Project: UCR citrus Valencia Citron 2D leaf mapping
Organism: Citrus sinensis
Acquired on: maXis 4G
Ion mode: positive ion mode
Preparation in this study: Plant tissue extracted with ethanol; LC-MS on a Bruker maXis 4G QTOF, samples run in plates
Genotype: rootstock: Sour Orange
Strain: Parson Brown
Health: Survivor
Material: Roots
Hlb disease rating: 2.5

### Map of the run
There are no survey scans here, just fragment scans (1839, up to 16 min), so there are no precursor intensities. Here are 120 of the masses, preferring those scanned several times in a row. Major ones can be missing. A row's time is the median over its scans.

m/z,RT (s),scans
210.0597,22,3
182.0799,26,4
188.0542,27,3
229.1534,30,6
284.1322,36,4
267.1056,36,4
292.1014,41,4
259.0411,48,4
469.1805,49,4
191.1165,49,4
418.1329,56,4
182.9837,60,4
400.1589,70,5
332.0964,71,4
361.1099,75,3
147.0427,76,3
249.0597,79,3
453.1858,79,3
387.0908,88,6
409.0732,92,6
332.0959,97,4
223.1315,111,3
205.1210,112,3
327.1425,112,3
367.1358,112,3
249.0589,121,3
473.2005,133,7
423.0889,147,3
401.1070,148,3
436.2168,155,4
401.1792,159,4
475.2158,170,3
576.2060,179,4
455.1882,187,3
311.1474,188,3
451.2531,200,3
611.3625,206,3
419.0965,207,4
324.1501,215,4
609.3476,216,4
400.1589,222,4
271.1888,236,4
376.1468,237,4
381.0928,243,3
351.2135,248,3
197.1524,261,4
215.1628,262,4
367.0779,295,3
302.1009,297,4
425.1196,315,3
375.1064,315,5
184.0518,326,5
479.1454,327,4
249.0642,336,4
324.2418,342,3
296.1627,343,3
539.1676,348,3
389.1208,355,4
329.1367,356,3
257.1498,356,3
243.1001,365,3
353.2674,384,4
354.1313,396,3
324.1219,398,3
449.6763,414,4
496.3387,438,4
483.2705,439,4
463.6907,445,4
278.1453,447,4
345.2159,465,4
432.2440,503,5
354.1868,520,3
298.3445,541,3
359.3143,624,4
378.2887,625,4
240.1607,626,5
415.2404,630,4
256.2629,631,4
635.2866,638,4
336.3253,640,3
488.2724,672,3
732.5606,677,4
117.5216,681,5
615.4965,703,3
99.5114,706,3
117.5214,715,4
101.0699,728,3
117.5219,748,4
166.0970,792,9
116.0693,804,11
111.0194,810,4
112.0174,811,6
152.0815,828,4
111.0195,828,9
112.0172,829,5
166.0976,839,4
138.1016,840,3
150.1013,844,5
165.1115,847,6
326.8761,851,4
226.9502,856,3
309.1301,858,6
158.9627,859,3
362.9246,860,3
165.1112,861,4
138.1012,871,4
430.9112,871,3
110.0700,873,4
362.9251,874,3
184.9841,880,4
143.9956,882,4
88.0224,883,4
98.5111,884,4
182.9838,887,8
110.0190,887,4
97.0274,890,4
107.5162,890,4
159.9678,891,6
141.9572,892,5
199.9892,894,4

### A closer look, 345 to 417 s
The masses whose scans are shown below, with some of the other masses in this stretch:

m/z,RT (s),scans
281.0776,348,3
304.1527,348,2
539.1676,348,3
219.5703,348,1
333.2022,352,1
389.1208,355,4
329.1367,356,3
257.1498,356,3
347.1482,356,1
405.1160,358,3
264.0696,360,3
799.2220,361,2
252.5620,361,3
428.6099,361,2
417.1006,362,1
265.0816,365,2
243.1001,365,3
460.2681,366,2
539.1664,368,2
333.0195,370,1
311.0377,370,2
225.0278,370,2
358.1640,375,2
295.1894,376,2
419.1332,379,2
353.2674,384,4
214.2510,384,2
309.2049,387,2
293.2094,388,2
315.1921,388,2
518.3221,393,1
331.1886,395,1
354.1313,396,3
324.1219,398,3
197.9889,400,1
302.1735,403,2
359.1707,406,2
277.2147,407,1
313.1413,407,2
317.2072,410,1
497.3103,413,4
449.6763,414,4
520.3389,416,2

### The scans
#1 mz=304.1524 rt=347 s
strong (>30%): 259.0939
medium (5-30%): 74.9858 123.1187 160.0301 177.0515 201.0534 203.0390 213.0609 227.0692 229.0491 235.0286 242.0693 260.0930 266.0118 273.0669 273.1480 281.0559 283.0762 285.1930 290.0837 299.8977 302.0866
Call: Fragment formulas: 259.0939 C15H15O4+, 227.0692 C14H11O3+, 201.0534 C12H9O3+. Best ion formula, uncertain: C17H22NO4+. Estimated probability 0.58.

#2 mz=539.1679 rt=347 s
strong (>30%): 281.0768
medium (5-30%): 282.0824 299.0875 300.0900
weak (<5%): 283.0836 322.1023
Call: Ion formula C30H28NaO8+; adduct and structure open. Estimated probability 0.99.

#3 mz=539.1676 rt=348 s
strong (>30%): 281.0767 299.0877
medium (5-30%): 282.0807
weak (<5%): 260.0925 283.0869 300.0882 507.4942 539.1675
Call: Ion formula C30H28NaO8+; adduct and structure open. Estimated probability 0.99.

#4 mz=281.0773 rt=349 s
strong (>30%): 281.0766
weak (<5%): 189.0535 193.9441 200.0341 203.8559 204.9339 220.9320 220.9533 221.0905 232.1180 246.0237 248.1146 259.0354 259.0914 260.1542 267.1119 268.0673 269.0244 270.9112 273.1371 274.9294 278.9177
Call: Best ion formula, uncertain: C15H14NaO4+. A better scan would help confirm this.

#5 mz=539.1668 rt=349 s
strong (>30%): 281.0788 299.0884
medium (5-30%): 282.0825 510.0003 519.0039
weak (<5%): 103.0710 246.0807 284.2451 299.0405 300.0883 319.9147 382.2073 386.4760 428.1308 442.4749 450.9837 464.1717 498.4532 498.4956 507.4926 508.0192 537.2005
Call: Ion formula C30H28NaO8+; adduct and structure open. Estimated probability 0.99.

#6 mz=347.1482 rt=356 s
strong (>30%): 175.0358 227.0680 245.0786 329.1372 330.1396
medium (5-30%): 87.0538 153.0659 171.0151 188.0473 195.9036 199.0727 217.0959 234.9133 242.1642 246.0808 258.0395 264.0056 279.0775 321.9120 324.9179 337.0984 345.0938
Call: Fragment formulas: 329.1372 C19H21O5+, 245.0786 C14H13O4+. Likely formula C19H22O6 ([M+H]+, ion C19H23O6+). Estimated probability 0.84. Class: Coumarins and derivatives.
Possible structures for C19H22O6 [M+H]+ (probability): CC(C)CC(=O)OC1C(O)c2c(ccc3ccc(=O)oc23)OC1(C)C: 0.29; CC(C)CC(=O)OC(C)(C)C1Oc2ccc3ccc(=O)oc3c2C1O: 0.06; CCC(C)C(=O)OC1C(O)c2c(ccc3ccc(=O)oc23)OC1(C)C: 0.05; none of these: 0.60

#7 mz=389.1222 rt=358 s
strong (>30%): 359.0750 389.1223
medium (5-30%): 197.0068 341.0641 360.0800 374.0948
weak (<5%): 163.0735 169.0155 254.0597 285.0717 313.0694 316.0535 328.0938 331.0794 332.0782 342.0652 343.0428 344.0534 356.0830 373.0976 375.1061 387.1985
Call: Assigned product ions: 359.0750 C18H15O8+, 341.0641 C18H13O7+, 197.0068 C8H5O6+. C20H20O8, [M+H]+: 5-Demethylnobiletin or an isomer (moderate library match). COc1ccc(-c2cc(=O)c3c(O)c(OC)c(OC)c(OC)c3o2)cc1OC. Belongs to Phenylpropanoids and polyketides / Flavonoids.

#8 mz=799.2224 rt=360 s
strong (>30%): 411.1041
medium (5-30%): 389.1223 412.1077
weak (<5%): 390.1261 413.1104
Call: Ion formula C40H40NaO16+; adduct and structure open. Estimated probability 0.98. Class: Flavonoids.

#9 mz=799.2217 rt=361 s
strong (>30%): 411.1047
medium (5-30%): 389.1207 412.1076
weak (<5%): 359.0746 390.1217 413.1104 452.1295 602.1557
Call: Ion formula C40H40NaO16+; adduct and structure open. Estimated probability 0.98. Class: Flavonoids.

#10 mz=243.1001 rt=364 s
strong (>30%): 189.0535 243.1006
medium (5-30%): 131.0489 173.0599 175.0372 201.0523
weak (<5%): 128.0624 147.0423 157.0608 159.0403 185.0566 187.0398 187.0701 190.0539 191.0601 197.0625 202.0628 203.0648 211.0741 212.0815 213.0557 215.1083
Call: Peaks explained: 201.0523 C12H9O3+, 189.0535 C11H9O3+. Ion formula C15H15O3+; adduct and structure open. Estimated probability 1.00. Class: Coumarins and derivatives.

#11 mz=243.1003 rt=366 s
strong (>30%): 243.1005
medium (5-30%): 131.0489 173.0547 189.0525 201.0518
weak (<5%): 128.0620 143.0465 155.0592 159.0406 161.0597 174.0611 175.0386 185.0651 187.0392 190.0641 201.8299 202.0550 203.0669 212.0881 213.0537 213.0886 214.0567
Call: Fragments: 201.0518 C12H9O3+, 189.0525 C11H9O3+. Ion formula C15H15O3+; adduct and structure open. Estimated probability 1.00.

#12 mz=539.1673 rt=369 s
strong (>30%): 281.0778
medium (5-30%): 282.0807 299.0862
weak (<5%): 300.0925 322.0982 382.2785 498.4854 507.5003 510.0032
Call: Ion formula C30H28NaO8+; adduct and structure open. Estimated probability 0.99.

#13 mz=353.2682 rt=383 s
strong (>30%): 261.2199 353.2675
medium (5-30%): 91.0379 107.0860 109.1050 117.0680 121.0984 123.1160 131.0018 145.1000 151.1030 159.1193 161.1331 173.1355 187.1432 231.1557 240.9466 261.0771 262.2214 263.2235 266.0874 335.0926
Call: Assigned ions: 261.2199 C18H29O+, 123.1160 C9H15+. Ion formula C21H37O4+; adduct and structure open. Estimated probability 0.95.

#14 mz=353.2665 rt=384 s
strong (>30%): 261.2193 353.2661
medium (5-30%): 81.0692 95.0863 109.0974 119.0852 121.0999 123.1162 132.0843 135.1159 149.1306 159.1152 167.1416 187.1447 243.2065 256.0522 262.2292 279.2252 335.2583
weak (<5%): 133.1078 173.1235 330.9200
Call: Assigned ions: 335.2583 C21H35O3+, 261.2193 C18H29O+. Ion formula C21H37O4+; adduct and structure open. Estimated probability 1.00.

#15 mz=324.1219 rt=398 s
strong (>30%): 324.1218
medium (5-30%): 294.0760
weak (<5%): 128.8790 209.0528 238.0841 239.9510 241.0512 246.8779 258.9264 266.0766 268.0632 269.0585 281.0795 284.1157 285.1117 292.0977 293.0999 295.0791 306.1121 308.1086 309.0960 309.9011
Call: Fragment formulas: 306.1121 C19H16NO3+, 294.0760 C17H12NO4+, 285.1117 C17H17O4+, 281.0795 C17H13O4+, 266.0766 C16H12NO3+, 238.0841 C15H12NO2+. Ion formula C19H18NO4+; adduct and structure open. Estimated probability 1.00. Class: Quinolines and derivatives.

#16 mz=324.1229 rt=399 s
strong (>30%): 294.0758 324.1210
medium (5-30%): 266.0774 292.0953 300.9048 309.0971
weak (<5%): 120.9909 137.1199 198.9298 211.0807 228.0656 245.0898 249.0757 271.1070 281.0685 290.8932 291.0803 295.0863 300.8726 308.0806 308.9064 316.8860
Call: Assigned product ions: 294.0758 C17H12NO4+, 292.0953 C18H14NO3+, 266.0774 C16H12NO3+, 228.0656 C13H10NO3+. Best ion formula, uncertain: C19H18NO4+. Estimated probability 0.87.

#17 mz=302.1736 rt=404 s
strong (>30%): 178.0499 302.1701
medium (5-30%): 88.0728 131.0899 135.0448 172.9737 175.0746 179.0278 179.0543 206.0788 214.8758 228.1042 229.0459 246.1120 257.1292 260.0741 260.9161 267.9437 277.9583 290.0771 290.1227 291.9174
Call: Assigned product ions: 206.0788 C11H12NO3+, 178.0499 C9H8NO3+. Best ion formula, uncertain: C18H24NO3+. Estimated probability 0.66.

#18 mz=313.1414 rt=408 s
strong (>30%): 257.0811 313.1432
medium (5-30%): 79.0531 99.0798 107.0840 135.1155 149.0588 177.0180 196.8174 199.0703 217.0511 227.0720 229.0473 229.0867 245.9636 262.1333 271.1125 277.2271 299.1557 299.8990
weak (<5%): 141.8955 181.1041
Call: Fragment formulas: 229.0473 C13H9O4+, 177.0180 C9H5O4+, 149.0588 C9H9O2+, 135.1155 C10H15+. Likely formula C19H20O4 ([M+H]+, ion C19H21O4+).

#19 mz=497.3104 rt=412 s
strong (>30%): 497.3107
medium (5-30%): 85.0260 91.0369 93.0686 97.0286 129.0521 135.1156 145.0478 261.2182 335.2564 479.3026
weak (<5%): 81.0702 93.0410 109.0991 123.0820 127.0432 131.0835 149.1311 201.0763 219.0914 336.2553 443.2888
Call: Ion formula C27H45O8+; adduct and structure open. A better scan would help confirm this. Estimated probability 0.91.

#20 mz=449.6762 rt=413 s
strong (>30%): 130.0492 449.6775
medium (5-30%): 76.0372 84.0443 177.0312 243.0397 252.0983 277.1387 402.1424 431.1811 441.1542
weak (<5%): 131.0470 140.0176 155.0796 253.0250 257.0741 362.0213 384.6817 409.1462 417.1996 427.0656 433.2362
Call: Small ions: 84.0443 C4H6NO+, 76.0372 C2H6NO2+. Commonly read as 84.0443 (glutamate or glutamine fragment), though other structures fit.

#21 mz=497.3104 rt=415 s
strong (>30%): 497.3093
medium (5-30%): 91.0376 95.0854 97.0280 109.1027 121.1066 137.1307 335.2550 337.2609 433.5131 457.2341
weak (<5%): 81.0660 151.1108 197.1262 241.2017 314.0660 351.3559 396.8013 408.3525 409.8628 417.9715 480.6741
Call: Best ion formula, uncertain: C27H45O8+. A better scan would help confirm this.

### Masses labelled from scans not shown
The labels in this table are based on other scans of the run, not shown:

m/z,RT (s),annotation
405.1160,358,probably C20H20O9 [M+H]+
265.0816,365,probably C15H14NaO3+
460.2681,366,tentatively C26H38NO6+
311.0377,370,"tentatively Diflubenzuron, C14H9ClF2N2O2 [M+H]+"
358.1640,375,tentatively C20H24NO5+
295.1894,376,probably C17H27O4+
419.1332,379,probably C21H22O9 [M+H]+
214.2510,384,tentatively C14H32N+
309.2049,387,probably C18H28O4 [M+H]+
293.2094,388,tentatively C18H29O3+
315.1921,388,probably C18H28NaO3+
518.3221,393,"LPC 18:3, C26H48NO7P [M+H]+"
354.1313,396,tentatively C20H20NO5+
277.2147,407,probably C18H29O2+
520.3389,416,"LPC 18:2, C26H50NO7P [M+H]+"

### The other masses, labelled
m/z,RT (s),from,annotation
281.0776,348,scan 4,tentatively C15H14NaO4+
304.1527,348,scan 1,tentatively C17H22NO4+
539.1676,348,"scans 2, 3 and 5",C30H28NaO8+
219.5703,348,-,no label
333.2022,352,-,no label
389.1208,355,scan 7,"tentatively 5-Demethylnobiletin or an isomer, C20H20O8 [M+H]+"
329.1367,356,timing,probably [M+H-H2O]+ of the molecule that gives 347.1482 (C19H22O6)
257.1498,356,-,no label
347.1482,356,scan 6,probably C19H22O6 [M+H]+
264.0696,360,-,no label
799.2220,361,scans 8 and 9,C40H40NaO16+
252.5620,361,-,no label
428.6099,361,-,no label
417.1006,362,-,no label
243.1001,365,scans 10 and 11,C15H15O3+
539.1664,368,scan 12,C30H28NaO8+
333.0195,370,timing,probably [M+Na]+ of the molecule that gives 311.0377 (tentatively Diflubenzuron)
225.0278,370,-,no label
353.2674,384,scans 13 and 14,C21H37O4+
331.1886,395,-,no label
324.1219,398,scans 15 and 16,C19H18NO4+
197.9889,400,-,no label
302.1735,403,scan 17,tentatively C18H24NO3+
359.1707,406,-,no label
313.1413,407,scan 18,probably C19H20O4 [M+H]+
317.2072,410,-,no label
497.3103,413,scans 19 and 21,probably C27H45O8+
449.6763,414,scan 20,no label

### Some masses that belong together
- At 356 s, 2 masses probably come from one molecule, C19H22O6: 347.1482 [M+H]+ and 329.1367 [M+H-H2O]+.
- At 370 s, 2 masses probably come from one molecule, tentatively Diflubenzuron (C14H9ClF2N2O2): 311.0377 [M+H]+ and 333.0195 [M+Na]+.